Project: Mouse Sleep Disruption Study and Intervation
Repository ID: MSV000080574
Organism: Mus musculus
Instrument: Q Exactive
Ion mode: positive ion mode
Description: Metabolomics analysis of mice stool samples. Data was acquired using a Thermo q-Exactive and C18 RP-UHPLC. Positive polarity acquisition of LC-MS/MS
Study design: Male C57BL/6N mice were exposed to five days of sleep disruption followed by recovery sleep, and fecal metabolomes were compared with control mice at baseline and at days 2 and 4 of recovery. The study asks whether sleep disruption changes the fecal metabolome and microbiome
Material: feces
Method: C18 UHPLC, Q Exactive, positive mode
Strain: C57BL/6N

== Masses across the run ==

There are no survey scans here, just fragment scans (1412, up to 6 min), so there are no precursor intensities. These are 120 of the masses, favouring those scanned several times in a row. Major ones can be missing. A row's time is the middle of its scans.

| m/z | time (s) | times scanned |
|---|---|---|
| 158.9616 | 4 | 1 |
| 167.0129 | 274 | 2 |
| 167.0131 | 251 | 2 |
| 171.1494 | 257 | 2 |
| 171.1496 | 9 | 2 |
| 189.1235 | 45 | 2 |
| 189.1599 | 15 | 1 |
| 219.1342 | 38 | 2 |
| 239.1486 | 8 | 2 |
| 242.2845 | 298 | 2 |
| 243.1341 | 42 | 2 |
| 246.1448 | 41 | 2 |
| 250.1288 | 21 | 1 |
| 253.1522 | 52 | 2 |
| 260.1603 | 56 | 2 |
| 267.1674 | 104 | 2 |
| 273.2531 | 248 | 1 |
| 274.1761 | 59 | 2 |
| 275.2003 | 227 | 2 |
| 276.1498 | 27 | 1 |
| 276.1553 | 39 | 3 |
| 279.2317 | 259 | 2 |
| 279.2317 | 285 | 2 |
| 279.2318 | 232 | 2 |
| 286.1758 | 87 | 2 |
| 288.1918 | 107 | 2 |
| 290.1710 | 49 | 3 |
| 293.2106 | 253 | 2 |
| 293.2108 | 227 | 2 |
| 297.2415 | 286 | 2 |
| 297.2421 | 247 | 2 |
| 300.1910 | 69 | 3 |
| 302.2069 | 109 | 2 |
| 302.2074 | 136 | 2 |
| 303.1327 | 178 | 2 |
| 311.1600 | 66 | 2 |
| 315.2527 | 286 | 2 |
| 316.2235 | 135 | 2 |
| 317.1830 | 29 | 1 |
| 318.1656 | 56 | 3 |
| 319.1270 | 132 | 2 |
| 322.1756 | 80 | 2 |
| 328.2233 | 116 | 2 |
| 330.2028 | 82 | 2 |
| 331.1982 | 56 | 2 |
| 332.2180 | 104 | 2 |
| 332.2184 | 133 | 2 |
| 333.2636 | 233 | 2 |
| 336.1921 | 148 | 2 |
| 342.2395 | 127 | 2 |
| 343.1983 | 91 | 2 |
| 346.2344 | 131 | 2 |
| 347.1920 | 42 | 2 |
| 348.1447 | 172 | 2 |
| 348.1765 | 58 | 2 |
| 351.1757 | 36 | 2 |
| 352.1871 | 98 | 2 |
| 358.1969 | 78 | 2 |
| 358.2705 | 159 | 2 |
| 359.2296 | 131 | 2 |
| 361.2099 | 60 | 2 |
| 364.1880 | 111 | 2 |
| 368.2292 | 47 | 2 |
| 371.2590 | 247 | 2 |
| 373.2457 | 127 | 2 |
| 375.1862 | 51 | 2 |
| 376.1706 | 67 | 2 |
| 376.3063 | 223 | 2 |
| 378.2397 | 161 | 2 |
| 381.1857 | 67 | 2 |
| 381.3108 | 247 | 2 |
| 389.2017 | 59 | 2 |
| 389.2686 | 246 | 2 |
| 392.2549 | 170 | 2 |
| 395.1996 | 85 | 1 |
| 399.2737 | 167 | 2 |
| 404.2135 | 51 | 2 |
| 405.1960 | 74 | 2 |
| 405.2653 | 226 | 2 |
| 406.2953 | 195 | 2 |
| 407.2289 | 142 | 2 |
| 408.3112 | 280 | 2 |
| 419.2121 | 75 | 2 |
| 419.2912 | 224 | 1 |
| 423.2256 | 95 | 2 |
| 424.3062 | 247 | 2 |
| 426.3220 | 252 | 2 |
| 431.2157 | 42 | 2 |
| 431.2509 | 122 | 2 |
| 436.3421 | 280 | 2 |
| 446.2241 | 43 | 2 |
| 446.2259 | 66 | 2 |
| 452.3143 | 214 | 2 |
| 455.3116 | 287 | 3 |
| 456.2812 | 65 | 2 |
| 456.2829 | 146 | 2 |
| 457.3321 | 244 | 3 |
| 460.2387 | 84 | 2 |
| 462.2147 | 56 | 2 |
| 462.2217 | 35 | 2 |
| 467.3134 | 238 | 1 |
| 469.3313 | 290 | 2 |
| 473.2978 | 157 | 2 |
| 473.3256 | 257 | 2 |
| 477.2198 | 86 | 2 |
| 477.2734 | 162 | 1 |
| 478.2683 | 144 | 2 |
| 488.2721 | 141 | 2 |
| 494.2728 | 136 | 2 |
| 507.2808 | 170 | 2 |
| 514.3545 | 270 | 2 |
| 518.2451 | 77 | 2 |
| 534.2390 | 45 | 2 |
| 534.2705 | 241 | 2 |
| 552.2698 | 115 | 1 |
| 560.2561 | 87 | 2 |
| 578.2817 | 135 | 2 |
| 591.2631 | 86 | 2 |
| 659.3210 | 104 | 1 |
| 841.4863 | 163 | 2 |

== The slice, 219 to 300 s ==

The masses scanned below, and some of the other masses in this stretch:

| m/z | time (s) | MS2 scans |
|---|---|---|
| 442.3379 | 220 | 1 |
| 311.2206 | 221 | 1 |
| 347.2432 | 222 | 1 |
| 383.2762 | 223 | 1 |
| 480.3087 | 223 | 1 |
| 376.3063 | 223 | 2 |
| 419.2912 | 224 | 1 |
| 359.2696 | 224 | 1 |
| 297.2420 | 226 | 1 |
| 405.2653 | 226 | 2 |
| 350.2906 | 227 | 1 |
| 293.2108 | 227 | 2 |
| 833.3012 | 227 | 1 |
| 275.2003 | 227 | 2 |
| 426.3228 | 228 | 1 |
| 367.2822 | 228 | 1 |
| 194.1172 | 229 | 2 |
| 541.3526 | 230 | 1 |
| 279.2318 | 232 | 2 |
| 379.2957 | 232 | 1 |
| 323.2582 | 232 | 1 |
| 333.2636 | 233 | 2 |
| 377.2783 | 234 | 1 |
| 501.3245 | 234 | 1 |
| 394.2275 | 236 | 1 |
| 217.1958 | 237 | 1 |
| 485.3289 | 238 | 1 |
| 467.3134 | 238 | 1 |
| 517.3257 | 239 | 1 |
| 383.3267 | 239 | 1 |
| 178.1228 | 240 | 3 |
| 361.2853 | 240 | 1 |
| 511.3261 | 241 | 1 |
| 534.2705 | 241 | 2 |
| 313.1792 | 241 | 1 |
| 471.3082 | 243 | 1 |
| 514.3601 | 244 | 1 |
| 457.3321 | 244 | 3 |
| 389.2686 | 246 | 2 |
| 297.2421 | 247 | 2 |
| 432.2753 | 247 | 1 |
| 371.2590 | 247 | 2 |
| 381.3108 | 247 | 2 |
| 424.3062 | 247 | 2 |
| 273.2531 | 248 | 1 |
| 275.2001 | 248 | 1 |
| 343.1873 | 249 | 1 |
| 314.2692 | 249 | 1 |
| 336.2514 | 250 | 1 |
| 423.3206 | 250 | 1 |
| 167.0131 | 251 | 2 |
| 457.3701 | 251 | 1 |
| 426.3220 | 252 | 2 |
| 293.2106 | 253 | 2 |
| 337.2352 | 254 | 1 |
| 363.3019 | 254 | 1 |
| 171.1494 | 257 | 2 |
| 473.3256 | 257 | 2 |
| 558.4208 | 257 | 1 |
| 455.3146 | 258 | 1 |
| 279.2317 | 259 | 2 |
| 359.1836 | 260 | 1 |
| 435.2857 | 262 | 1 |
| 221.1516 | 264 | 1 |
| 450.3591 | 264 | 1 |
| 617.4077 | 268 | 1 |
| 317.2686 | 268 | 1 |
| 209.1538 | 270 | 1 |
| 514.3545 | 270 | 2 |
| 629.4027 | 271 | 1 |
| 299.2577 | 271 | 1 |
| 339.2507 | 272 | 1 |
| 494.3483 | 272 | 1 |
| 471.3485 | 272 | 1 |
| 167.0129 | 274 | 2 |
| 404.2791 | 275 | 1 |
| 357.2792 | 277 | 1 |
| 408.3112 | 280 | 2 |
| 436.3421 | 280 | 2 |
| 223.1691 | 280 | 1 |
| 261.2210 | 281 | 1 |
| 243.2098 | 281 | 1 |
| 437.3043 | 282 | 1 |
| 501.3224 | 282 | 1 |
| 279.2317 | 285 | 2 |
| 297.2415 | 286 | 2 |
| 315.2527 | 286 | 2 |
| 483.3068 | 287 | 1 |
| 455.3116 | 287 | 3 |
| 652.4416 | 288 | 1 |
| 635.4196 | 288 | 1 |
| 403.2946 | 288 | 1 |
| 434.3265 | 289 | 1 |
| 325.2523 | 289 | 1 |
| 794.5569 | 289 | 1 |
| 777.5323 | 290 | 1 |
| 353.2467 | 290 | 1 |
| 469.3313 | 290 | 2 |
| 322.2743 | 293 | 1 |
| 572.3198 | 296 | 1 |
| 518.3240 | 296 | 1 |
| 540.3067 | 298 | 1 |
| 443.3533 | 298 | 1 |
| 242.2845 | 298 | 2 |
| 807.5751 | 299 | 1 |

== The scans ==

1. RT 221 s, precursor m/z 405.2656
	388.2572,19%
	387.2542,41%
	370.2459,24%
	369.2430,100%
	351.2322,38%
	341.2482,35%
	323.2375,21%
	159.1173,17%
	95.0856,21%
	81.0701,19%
[M+H]+ of C24H36O5; a weak lead is 3a-7,12-diketo-cholanic-acid, CC(CCC(=O)O)C1CCC2C3C(=O)CC4CC(O)CCC4(C)C3CC(=O)C12C or something close to it. (p = 0.69). Likely class: Steroids and steroid derivatives.
Structure candidates for C24H36O5 [M+H]+, most likely first:
  3a-7,12-diketo-cholanic-acid, CC(CCC(=O)O)C1CCC2C3C(=O)CC4CC(O)CCC4(C)C3CC(=O)C12C: 0.31
  3alpha,11-Dihydroxy-12-oxo-5beta-chol-9(11)-en-24-oic Acid, CC(CCC(=O)O)C1CCC2C3CCC4CC(O)CCC4(C)C3=C(O)C(=O)C12C: 0.07
  not listed: 0.62
Fragment ions:
  387.2542 C24H35O4+ (loss of H2O)
  369.2430 C24H33O3+ (loss of 2 H2O)
  351.2322 C24H31O2+ (loss of 3 H2O)
  341.2482 C23H33O2+ (loss of CH2O2 + H2O)
  323.2375 C23H31O+
  159.1173 C12H15+
  95.0856 C7H11+
  81.0701 C6H9+

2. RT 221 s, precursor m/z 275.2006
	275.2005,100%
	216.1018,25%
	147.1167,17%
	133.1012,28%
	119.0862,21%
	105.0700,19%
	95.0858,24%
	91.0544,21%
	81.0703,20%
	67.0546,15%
Low-mass fragments fit 147.1167 C11H15+, 133.1012 C10H13+, 119.0862 C9H11+, 105.0700 C8H9+, 95.0858 C7H11+, 91.0544 C7H7+, 81.0703 C6H9+, 67.0546 C5H7+. Commonly read as 91.0544 (benzyl or tropylium), though other structures fit. No formula scored well. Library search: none.

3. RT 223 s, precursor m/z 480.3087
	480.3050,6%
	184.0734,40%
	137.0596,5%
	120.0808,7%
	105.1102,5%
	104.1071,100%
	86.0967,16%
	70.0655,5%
lysophosphatidylcholine; LPC 15:1; C23H46NO7P; [M+H]+.
Fragment ions:
  480.3050 C23H47NO7P+ precursor
  184.0734 C5H15NO4P+
  137.0596 C8H9O2+
  104.1071 C5H14NO+
  86.0967 C5H12N+
  70.0655 C4H8N+

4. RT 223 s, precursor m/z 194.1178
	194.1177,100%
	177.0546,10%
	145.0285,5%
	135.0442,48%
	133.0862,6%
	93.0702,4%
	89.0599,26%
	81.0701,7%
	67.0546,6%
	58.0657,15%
Composition C11H16NO2+; not identified further. (p = 1.00).
Structure candidates for C11H16NO2 [M]+, most likely first:
  (4-carboxyphenyl)methyl-trimethylazanium, C[N+](C)(C)Cc1ccc(C(=O)O)cc1: 0.15
  not listed: 0.85
Fragment ions:
  194.1177 C11H16NO2+ precursor
  135.0442 C8H7O2+ (loss of C3H9N)
  93.0702 C7H9+
  81.0701 C6H9+
  67.0546 C5H7+
  58.0657 C3H8N+

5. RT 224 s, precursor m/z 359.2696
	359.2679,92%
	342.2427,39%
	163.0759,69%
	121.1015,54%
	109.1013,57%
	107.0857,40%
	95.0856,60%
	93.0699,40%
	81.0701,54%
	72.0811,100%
Best ion formula, uncertain: C22H35N2O2+. (p = 0.54).
Fragment ions:
  359.2679 C22H35N2O2+ precursor
  342.2427 C22H32NO2+ (loss of NH3)
  163.0759 C10H11O2+
  121.1015 C9H13+
  109.1013 C8H13+
  107.0857 C8H11+
  95.0856 C7H11+
  93.0699 C7H9+
  81.0701 C6H9+
  72.0811 C4H10N+

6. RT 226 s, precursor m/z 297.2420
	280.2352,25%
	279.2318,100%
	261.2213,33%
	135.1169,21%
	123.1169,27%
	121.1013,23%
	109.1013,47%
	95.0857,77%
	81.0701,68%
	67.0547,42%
Composition C18H33O3+; not identified further. (p = 1.00).
Fragment ions:
  279.2318 C18H31O2+ (loss of H2O)
  261.2213 C18H29O+ (loss of 2 H2O)
  135.1169 C10H15+
  123.1169 C9H15+
  121.1013 C9H13+
  109.1013 C8H13+
  95.0857 C7H11+
  81.0701 C6H9+
  67.0547 C5H7+

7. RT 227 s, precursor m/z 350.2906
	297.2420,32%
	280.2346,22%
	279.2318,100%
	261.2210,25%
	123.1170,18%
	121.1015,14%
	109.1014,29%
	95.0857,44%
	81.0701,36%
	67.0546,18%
C18H40NO5+; most likely C18H36O5 as [M+NH4]+. No structure assigned. (p = 0.95). Likely class: Fatty Acyls.
Structure candidates for C18H36O5 [M+NH4]+, most likely first:
  Isophloionolic acid, O=C(O)CCCCCCCC(O)C(O)CCCCCCCCO: 0.19
  not listed: 0.81
Fragment ions:
  297.2420 C18H33O3+ (loss of 2 H2O + NH3)
  279.2318 C18H31O2+
  261.2210 C18H29O+
  123.1170 C9H15+
  121.1015 C9H13+
  109.1014 C8H13+
  95.0857 C7H11+
  81.0701 C6H9+
  67.0546 C5H7+

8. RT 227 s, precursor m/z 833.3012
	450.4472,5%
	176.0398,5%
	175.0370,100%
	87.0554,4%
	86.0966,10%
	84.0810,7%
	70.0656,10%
Low-mass fragments fit 86.0966 C5H12N+, 84.0810 C5H10N+, 70.0656 C4H8N+. No formula scored well. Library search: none.

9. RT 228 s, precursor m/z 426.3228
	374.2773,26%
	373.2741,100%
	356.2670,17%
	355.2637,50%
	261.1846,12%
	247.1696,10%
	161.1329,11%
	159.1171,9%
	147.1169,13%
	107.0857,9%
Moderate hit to cholic acid, CC(CCC(=O)O)C1CCC2C3C(O)CC4CC(O)CCC4(C)C3CC(O)C12C; C24H40O5 as [M+NH4]+. The formula is firmer than the structure.
Fragment ions:
  373.2741 C24H37O3+ (loss of 2 H2O + NH3)
  355.2637 C24H35O2+
  161.1329 C12H17+
  159.1171 C12H15+
  147.1169 C11H15+
  107.0857 C8H11+

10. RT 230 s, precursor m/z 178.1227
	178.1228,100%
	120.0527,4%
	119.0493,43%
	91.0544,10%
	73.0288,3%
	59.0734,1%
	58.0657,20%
Composition C11H16NO+; not identified further. (p = 1.00). Likely class: Benzene and substituted derivatives.
Structure candidates for C11H16NO [M]+, most likely first:
  (3-formylphenyl)methyl-trimethylazanium, C[N+](C)(C)Cc1cccc(C=O)c1: 0.34
  (2-formylphenyl)methyl-trimethylazanium, C[N+](C)(C)Cc1ccccc1C=O: 0.27
  trimethyl(phenacyl)azanium, C[N+](C)(C)CC(=O)c1ccccc1: 0.16
  (4-formylphenyl)methyl-trimethylazanium, C[N+](C)(C)Cc1ccc(C=O)cc1: 0.04
  not listed: 0.19
Fragment ions:
  178.1228 C11H16NO+ precursor
  119.0493 C8H7O+ (loss of C3H9N)
  91.0544 C7H7+ (loss of C4H9NO)
  58.0657 C3H8N+

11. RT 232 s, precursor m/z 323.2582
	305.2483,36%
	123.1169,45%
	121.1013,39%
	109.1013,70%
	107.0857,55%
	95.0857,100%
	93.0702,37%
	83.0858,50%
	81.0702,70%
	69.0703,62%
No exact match. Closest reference: FA 18:1;O2 ([M+H-H2O]+ 297.2424), shifted by +26.0157 (+C2H2). (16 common, 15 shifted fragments) That gives C20H35O3+. Treat the relationship as a lead only.
Fragment ions:
  305.2483 C20H33O2+ (loss of H2O)
  123.1169 C9H15+
  121.1013 C9H13+
  109.1013 C8H13+
  107.0857 C8H11+
  95.0857 C7H11+
  93.0702 C7H9+
  83.0858 C6H11+
  81.0702 C6H9+
  69.0703 C5H9+

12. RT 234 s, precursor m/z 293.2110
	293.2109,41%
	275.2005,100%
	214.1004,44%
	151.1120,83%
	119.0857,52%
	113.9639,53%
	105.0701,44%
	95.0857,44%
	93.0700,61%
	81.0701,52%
Composition C18H29O3+; not identified further. (p = 1.00).
Fragment ions:
  293.2109 C18H29O3+ precursor
  275.2005 C18H27O2+ (loss of H2O)
  151.1120 C10H15O+
  119.0857 C9H11+
  105.0701 C8H9+
  95.0857 C7H11+
  93.0700 C7H9+
  81.0701 C6H9+

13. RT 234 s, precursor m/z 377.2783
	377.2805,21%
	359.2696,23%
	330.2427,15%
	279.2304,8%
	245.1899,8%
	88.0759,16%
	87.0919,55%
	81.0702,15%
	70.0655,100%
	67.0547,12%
Composition C22H37N2O3+; not identified further. (p = 0.91).
Fragment ions:
  377.2805 C22H37N2O3+ precursor
  359.2696 C22H35N2O2+ (loss of H2O)
  330.2427 C21H32NO2+ (loss of CH5NO)
  279.2304 C18H31O2+ (loss of C4H6N2O)
  245.1899 C17H25O+
  88.0759 C4H10NO+
  87.0919 C4H11N2+
  81.0702 C6H9+
  70.0655 C4H8N+
  67.0547 C5H7+

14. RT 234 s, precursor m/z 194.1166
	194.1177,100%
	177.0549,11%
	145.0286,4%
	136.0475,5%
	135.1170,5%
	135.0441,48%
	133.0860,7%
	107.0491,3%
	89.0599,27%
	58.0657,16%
Composition C11H16NO2+; not identified further. (p = 1.00).
Structure candidates for C11H16NO2 [M]+, most likely first:
  (4-carboxyphenyl)methyl-trimethylazanium, C[N+](C)(C)Cc1ccc(C(=O)O)cc1: 0.15
  not listed: 0.85
Fragment ions:
  194.1177 C11H16NO2+ precursor
  135.1170 C10H15+ (loss of CHNO2)
  135.0441 C8H7O2+ (loss of C3H9N)
  107.0491 C7H7O+ (loss of C4H9NO)
  58.0657 C3H8N+

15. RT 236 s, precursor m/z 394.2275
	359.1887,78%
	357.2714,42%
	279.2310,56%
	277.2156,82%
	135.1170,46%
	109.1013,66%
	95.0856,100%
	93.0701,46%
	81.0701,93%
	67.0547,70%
Composition C18H36NO6S+; not identified further. (p = 0.97).
Fragment ions:
  359.1887 C18H31O5S+ (loss of H2O + NH3)
  135.1170 C10H15+
  109.1013 C8H13+
  95.0856 C7H11+
  93.0701 C7H9+
  81.0701 C6H9+
  67.0547 C5H7+

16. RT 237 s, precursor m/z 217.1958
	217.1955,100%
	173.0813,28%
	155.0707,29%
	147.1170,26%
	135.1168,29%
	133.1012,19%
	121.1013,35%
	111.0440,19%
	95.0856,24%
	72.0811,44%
Composition C16H25+; not identified further. (p = 0.92).
Fragment ions:
  217.1955 C16H25+ precursor
  147.1170 C11H15+ (loss of C5H10)
  135.1168 C10H15+ (loss of C6H10)
  133.1012 C10H13+ (loss of C6H12)
  121.1013 C9H13+ (loss of C7H12)
  95.0856 C7H11+

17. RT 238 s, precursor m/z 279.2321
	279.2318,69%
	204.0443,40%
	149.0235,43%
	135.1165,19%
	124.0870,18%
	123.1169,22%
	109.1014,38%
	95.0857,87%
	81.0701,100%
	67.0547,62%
Composition C18H31O2+; not identified further. (p = 1.00).
Fragment ions:
  279.2318 C18H31O2+ precursor
  135.1165 C10H15+
  123.1169 C9H15+
  109.1014 C8H13+
  95.0857 C7H11+
  81.0701 C6H9+
  67.0547 C5H7+

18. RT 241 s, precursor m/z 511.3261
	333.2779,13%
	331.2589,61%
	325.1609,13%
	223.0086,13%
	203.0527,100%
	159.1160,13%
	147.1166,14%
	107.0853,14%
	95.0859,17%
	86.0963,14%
Low-mass fragments fit 147.1166 C11H15+, 107.0853 C8H11+, 95.0859 C7H11+, 86.0963 C5H12N+. No formula scored well. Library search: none.

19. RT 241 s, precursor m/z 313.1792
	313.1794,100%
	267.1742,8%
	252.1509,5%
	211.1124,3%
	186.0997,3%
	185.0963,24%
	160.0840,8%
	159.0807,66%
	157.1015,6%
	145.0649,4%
C20H25O3+; most likely C20H24O3 as [M+H]+. No structure assigned. (p = 0.81). Likely class: Prenol lipids.
Structure candidates, most likely first:
  C=C(C)c1ccc2c(c1)C(=O)CC1C(C)(C(=O)O)CCCC21C as [M+H]+ (in silico): 0.09
  15-Hydroxy-7-oxodehydroabietic acid, CC(C)(O)c1ccc2c(c1)C(=O)CC1C(C)(C(=O)O)CCCC21C as [M+H-H2O]+: 0.08
  not listed: 0.83
Fragment ions:
  313.1794 C20H25O3+ precursor
  267.1742 C19H23O+ (loss of CH2O2)
  211.1124 C15H15O+
  185.0963 C13H13O+
  159.0807 C11H11O+
  157.1015 C12H13+
  145.0649 C10H9O+

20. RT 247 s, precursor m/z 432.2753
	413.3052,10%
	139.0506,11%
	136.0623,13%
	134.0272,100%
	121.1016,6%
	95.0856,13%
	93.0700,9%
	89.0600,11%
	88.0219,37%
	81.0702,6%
Low-mass fragments fit 121.1016 C9H13+, 95.0856 C7H11+, 93.0700 C7H9+, 89.0600 C4H9O2+, 81.0702 C6H9+. No formula scored well. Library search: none.

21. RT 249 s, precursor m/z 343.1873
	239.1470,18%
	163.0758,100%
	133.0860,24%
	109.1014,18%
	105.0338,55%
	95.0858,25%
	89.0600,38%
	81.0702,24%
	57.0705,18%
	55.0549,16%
Composition C19H28NaO4+; not identified further. Another ion of the same compound would help confirm this. (p = 0.93).
Fragment ions:
  163.0758 C10H11O2+
  109.1014 C8H13+
  105.0338 C7H5O+
  95.0858 C7H11+
  81.0702 C6H9+
  57.0705 C4H9+
  55.0549 C4H7+

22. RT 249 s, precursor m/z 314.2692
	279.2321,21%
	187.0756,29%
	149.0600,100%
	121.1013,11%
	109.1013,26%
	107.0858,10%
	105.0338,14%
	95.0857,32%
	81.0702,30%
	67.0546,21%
Composition C18H36NO3+; not identified further. (p = 1.00).
Fragment ions:
  279.2321 C18H31O2+ (loss of H2O + NH3)
  121.1013 C9H13+
  109.1013 C8H13+
  107.0858 C8H11+
  105.0338 C7H5O+
  95.0857 C7H11+
  81.0702 C6H9+
  67.0546 C5H7+

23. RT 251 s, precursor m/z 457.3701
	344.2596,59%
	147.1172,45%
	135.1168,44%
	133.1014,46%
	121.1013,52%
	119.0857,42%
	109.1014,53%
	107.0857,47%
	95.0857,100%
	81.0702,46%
Best ion formula, uncertain: C30H49O3+. (p = 0.80).
Fragment ions:
  147.1172 C11H15+
  135.1168 C10H15+
  133.1014 C10H13+
  121.1013 C9H13+
  119.0857 C9H11+
  109.1014 C8H13+
  107.0857 C8H11+
  95.0857 C7H11+
  81.0702 C6H9+

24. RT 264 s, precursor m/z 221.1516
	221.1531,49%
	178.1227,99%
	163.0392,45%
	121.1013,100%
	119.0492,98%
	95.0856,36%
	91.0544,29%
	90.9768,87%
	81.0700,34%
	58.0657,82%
Composition C14H21O2+; not identified further. (p = 0.99).
Fragment ions:
  221.1531 C14H21O2+ precursor
  121.1013 C9H13+
  119.0492 C8H7O+
  95.0856 C7H11+
  91.0544 C7H7+
  81.0700 C6H9+

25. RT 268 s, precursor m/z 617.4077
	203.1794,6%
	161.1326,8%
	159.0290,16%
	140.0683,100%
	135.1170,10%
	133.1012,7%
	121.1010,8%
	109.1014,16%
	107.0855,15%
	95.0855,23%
Composition C36H57O8+; not identified further. This scan alone may not settle the call. Some main peaks are unassigned, so the spectrum may be mixed.

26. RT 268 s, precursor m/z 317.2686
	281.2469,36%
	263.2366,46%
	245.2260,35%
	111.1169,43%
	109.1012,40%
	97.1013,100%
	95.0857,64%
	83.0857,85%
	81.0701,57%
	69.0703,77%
C18H37O4+; most likely C18H36O4 as [M+H]+. No structure assigned. (p = 0.97). Likely class: Fatty Acyls.
Fragment ions:
  281.2469 C18H33O2+ (loss of 2 H2O)
  263.2366 C18H31O+ (loss of 3 H2O)
  245.2260 C18H29+
  111.1169 C8H15+
  109.1012 C8H13+
  97.1013 C7H13+
  95.0857 C7H11+
  83.0857 C6H11+
  81.0701 C6H9+
  69.0703 C5H9+

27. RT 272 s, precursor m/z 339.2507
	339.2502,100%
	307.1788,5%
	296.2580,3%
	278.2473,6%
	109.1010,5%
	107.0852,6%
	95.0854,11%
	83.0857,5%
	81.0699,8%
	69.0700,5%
Elutes with scan 26, and together they fit one molecule, C18H36O4, as [M+H]+ there and [M+Na]+ here. That would make the ion C18H36NaO4+.
Fragment ions:
  339.2502 C18H36NaO4+ precursor
  109.1010 C8H13+
  107.0852 C8H11+
  95.0854 C7H11+
  83.0857 C6H11+
  81.0699 C6H9+
  69.0700 C5H9+

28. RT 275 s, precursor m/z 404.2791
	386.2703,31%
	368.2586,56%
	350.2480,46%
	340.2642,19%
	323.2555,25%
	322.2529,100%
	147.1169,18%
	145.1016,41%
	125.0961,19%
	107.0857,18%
C24H38NO4+; most likely C24H37NO4 as [M+H]+. No structure assigned. (p = 0.95). Likely class: Steroids and steroid derivatives.
Fragment ions:
  386.2703 C24H36NO3+ (loss of H2O)
  368.2586 C24H34NO2+ (loss of 2 H2O)
  350.2480 C24H32NO+ (loss of 3 H2O)
  340.2642 C23H34NO+ (loss of CH2O2 + H2O)
  322.2529 C23H32N+
  147.1169 C11H15+
  145.1016 C11H13+
  125.0961 C8H13O+
  107.0857 C8H11+

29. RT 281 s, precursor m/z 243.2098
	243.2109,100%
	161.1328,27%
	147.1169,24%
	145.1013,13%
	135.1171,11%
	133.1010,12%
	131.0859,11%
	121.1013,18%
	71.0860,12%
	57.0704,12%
Composition C18H27+; not identified further. (p = 1.00).
Structure candidates for C18H28O [M+H-H2O]+, most likely first:
  CCC=CCC=CCC=CC=CC(O)CC=CCC (in silico): 0.04
  CCC=CCC=CC=CC(O)CC=CCC=CCC (in silico): 0.03
  CCC=CCC=CCC=CCC=CC=CC(O)CC (in silico): 0.03
  not listed: 0.90
Fragment ions:
  243.2109 C18H27+ precursor
  161.1328 C12H17+ (loss of C6H10)
  147.1169 C11H15+ (loss of C7H12)
  145.1013 C11H13+ (loss of C7H14)
  135.1171 C10H15+
  133.1010 C10H13+
  131.0859 C10H11+
  121.1013 C9H13+
  71.0860 C5H11+
  57.0704 C4H9+

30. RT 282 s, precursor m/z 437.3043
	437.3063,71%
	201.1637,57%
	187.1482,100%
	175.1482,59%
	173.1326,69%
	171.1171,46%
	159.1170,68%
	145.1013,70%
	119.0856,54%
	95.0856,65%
Composition C29H41O3+; not identified further. (p = 1.00).
Fragment ions:
  437.3063 C29H41O3+ precursor
  201.1637 C15H21+
  187.1482 C14H19+
  175.1482 C13H19+
  173.1326 C13H17+
  171.1171 C13H15+
  159.1170 C12H15+
  145.1013 C11H13+
  119.0856 C9H11+
  95.0856 C7H11+

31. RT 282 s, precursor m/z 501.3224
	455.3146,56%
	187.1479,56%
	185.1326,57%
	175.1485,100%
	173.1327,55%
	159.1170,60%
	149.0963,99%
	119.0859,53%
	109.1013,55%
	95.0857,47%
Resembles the [M+H-H2O]+ spectrum of Arjungenin (CC1(C)CCC2(C(=O)O)CCC3(C)C(=CCC4C5(C)CC(O)C(O)C(C)(CO)C5CCC43C)C2C1O, m/z 487.3418); the precursor differs by +O -H2. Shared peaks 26, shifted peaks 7. That gives C30H45O6+. The formula is firmer than the structure.
Fragment ions:
  187.1479 C14H19+
  185.1326 C14H17+
  175.1485 C13H19+
  173.1327 C13H17+
  159.1170 C12H15+
  149.0963 C10H13O+
  119.0859 C9H11+
  109.1013 C8H13+
  95.0857 C7H11+

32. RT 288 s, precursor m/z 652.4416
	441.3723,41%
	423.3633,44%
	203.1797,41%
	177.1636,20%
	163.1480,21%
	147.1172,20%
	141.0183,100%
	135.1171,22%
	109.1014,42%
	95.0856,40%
C36H62NO9+; most likely C36H58O9 as [M+NH4]+. No structure assigned. (p = 0.96).
Fragment ions:
  441.3723 C30H49O2+
  423.3633 C30H47O+
  203.1797 C15H23+
  177.1636 C13H21+
  163.1480 C12H19+
  147.1172 C11H15+
  141.0183 C6H5O4+
  135.1171 C10H15+
  109.1014 C8H13+
  95.0856 C7H11+

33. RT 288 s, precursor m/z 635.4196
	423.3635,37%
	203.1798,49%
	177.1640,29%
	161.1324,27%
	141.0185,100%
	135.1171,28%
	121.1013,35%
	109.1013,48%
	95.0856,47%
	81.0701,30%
Comes out with scan 32, and together they fit one molecule, C36H58O9, as [M+NH4]+ there and [M+H]+ here. So this ion is probably C36H59O9+.
Structure candidates for C36H58O9 [M+H]+, most likely first:
  soyasapogenol B 3-O-beta-glucuronide, CC1(C)CC(O)C2(C)CCC3(C)C(=CCC4C5(C)CCC(OC6OC(C(=O)O)C(O)C(O)C6O)C(C)(CO)C5CCC43C)C2C1: 0.17
  not listed: 0.83
Fragment ions:
  423.3635 C30H47O+
  203.1798 C15H23+
  177.1640 C13H21+
  161.1324 C12H17+
  141.0185 C6H5O4+
  135.1171 C10H15+
  121.1013 C9H13+
  109.1013 C8H13+
  95.0856 C7H11+
  81.0701 C6H9+

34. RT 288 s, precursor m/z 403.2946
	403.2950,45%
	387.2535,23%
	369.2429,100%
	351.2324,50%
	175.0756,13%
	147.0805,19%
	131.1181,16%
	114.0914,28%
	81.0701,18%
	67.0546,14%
Low-mass fragments fit 81.0701 C6H9+, 67.0546 C5H7+. Formula candidates: C24H39N2O3+ 0.15. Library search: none.

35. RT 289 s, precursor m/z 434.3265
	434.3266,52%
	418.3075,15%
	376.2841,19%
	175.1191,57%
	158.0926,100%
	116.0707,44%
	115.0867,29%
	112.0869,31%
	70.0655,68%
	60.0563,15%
Composition C26H44NO4+; not identified further. This scan alone may not settle the call. (p = 0.98).
Fragment ions:
  434.3266 C26H44NO4+ precursor
  418.3075 C26H42O4+•
  376.2841 C23H38NO3+ (loss of C3H6O)

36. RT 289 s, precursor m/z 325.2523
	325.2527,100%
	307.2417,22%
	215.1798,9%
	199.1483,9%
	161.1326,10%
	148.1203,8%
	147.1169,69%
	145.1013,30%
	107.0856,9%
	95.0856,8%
Composition C23H33O+; not identified further. (p = 0.99).
Fragment ions:
  325.2527 C23H33O+ precursor
  307.2417 C23H31+ (loss of H2O)
  215.1798 C16H23+
  199.1483 C15H19+
  161.1326 C12H17+
  147.1169 C11H15+
  145.1013 C11H13+
  107.0856 C8H11+
  95.0856 C7H11+

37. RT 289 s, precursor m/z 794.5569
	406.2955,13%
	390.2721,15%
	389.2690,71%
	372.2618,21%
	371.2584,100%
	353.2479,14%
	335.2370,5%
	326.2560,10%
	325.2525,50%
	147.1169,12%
Composition C48H76NO8+; not identified further. Another ion of the same compound would help confirm this. (p = 0.94).
Fragment ions:
  406.2955 C24H40NO4+
  389.2690 C24H37O4+
  371.2584 C24H35O3+
  353.2479 C24H33O2+
  335.2370 C24H31O+
  325.2525 C23H33O+
  147.1169 C11H15+

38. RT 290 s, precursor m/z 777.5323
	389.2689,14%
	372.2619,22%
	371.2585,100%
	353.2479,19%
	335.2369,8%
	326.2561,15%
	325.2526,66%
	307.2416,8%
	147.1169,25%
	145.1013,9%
Composition C48H73O8+; not identified further. (p = 1.00). Likely class: Steroids and steroid derivatives.
Fragment ions:
  389.2689 C24H37O4+
  371.2585 C24H35O3+
  353.2479 C24H33O2+
  335.2369 C24H31O+
  325.2526 C23H33O+
  307.2416 C23H31+
  147.1169 C11H15+
  145.1013 C11H13+

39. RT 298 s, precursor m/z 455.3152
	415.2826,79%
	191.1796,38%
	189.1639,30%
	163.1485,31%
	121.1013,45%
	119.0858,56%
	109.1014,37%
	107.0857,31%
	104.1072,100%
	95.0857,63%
Low-mass fragments fit 163.1485 C12H19+, 121.1013 C9H13+, 119.0858 C9H11+, 109.1014 C8H13+, 107.0857 C8H11+, 104.1072 C5H14NO+, 95.0857 C7H11+. Commonly read as 104.1072 (choline), though other structures fit. No formula scored well. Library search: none.

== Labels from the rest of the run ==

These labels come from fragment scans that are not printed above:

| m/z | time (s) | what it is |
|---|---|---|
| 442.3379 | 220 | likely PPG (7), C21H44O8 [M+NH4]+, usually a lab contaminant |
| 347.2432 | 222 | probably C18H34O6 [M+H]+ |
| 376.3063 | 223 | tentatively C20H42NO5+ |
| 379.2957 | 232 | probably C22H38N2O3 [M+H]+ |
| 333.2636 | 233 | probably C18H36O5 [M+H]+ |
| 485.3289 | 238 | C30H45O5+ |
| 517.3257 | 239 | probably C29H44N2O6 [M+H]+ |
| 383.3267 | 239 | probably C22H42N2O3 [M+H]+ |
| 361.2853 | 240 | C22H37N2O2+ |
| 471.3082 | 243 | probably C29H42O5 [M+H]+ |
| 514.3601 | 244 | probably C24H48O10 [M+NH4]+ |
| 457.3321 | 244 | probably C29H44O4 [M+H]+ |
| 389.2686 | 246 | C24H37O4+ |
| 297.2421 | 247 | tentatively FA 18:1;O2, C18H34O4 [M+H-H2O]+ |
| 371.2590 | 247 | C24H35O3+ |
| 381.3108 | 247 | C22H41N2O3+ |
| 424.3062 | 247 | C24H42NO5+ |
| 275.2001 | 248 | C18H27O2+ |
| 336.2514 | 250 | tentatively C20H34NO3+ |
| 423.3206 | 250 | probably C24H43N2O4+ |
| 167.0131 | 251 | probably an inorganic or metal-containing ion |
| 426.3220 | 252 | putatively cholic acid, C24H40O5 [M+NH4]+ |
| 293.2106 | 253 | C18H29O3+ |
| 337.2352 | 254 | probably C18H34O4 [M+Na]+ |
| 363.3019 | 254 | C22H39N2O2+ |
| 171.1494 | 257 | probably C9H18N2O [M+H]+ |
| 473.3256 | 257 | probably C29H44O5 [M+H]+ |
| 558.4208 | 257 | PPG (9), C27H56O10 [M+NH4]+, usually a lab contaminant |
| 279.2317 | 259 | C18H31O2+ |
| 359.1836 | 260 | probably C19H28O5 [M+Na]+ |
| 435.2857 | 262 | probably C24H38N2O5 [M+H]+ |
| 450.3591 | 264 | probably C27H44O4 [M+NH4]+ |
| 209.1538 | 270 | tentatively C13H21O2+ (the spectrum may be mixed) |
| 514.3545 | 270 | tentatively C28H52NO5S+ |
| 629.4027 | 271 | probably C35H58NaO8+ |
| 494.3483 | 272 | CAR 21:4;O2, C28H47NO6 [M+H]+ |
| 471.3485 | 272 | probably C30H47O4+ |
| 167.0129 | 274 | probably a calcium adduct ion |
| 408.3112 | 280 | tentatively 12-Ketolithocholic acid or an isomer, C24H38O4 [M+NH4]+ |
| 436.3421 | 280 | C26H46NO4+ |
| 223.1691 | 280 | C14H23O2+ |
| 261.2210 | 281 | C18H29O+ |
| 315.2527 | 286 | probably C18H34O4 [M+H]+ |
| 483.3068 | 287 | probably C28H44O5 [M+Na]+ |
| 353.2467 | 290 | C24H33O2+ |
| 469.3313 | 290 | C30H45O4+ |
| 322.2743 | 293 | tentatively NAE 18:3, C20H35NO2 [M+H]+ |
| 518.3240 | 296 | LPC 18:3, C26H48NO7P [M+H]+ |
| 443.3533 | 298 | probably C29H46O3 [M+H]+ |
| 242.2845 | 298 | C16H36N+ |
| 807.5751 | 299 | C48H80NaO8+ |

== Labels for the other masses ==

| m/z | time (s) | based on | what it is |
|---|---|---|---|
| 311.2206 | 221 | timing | probably [M+H-2H2O]+ of the molecule that gives 347.2432 (C18H34O6) |
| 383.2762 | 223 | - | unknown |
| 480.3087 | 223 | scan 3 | LPC 15:1, C23H46NO7P [M+H]+ |
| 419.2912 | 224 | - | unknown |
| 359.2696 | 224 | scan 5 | tentatively C22H35N2O2+ |
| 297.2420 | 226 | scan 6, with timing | probably [M+H-2H2O]+ of the molecule that gives 350.2906 (C18H36O5) |
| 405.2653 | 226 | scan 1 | tentatively 3a-7,12-diketo-cholanic-acid or an isomer, C24H36O5 [M+H]+ |
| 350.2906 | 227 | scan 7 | probably C18H36O5 [M+NH4]+ |
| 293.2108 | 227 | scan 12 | C18H29O3+ |
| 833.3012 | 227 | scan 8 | unknown |
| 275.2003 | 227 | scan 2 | unknown |
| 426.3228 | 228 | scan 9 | tentatively cholic acid or an isomer, C24H40O5 [M+NH4]+ |
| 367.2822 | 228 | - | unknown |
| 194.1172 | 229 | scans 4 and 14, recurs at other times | C11H16NO2+ (perhaps background, or a peak's tail) |
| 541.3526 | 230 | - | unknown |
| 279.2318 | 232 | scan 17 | C18H31O2+ |
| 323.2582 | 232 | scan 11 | C20H35O3+ |
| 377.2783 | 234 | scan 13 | C22H37N2O3+ |
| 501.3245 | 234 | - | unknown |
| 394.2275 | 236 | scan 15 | C18H36NO6S+ |
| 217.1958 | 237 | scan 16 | C16H25+ |
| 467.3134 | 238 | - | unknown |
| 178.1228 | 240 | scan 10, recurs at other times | C11H16NO+ (perhaps background, or a peak's tail) |
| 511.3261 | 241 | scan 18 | unknown |
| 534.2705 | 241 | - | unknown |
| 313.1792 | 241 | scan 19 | probably C20H24O3 [M+H]+ |
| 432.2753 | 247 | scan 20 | unknown |
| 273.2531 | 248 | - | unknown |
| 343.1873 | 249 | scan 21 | probably C19H28NaO4+ |
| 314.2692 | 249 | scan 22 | C18H36NO3+ |
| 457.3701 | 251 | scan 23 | tentatively C30H49O3+ |
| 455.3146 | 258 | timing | probably [M+H-H2O]+ of the molecule that gives 473.3256 (C29H44O5) |
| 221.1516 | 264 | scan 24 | C14H21O2+ |
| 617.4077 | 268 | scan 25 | probably C36H57O8+ (the spectrum may be mixed) |
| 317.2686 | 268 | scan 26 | probably C18H36O4 [M+H]+ |
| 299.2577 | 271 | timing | probably [M+H-H2O]+ of the molecule that gives 317.2686 (C18H36O4) |
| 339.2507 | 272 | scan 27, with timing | probably [M+Na]+ of the molecule that gives 317.2686 (C18H36O4) |
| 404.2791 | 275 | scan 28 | probably C24H37NO4 [M+H]+ |
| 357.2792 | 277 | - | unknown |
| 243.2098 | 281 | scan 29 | C18H27+ |
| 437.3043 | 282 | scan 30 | C29H41O3+ |
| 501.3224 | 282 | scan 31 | C30H45O6+ |
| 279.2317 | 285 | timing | probably [M+H-2H2O]+ of the molecule that gives 315.2527 (C18H34O4) |
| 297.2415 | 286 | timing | probably [M+H-H2O]+ of the molecule that gives 315.2527 (C18H34O4) |
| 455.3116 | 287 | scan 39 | unknown |
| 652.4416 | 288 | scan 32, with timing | probably [M+NH4]+ of the molecule that gives 635.4196 (C36H58O9) |
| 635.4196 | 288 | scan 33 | probably C36H58O9 [M+H]+ |
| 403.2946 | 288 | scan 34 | unknown |
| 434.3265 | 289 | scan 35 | probably C26H44NO4+ |
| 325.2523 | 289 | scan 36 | C23H33O+ |
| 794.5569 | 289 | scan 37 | probably C48H76NO8+ |
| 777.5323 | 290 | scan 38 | C48H73O8+ |
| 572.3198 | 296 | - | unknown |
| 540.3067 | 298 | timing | probably [M+Na]+ of the molecule that gives 518.3240 (LPC 18:3) |

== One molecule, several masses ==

- At 222 s, 2 masses probably come from one molecule, C18H34O6: 347.2432 [M+H]+ and 311.2206 [M+H-2H2O]+.
- At 227 s, 2 masses probably come from one molecule, C18H36O5: 350.2906 [M+NH4]+ and 297.2420 [M+H-2H2O]+.
- At 257 s, 2 masses probably come from one molecule, C29H44O5: 473.3256 [M+H]+ and 455.3146 [M+H-H2O]+.
- At 268 s, 3 masses probably come from one molecule, C18H36O4: 317.2686 [M+H]+, 339.2507 [M+Na]+ and 299.2577 [M+H-H2O]+.
- At 286 s, 3 masses probably come from one molecule, C18H34O4: 315.2527 [M+H]+, 297.2415 [M+H-H2O]+ and 279.2317 [M+H-2H2O]+.
- At 288 s, 2 masses probably come from one molecule, C36H58O9: 635.4196 [M+H]+ and 652.4416 [M+NH4]+.
- At 296 s, 2 masses probably come from one molecule, LPC 18:3 (C26H48NO7P): 518.3240 [M+H]+ and 540.3067 [M+Na]+.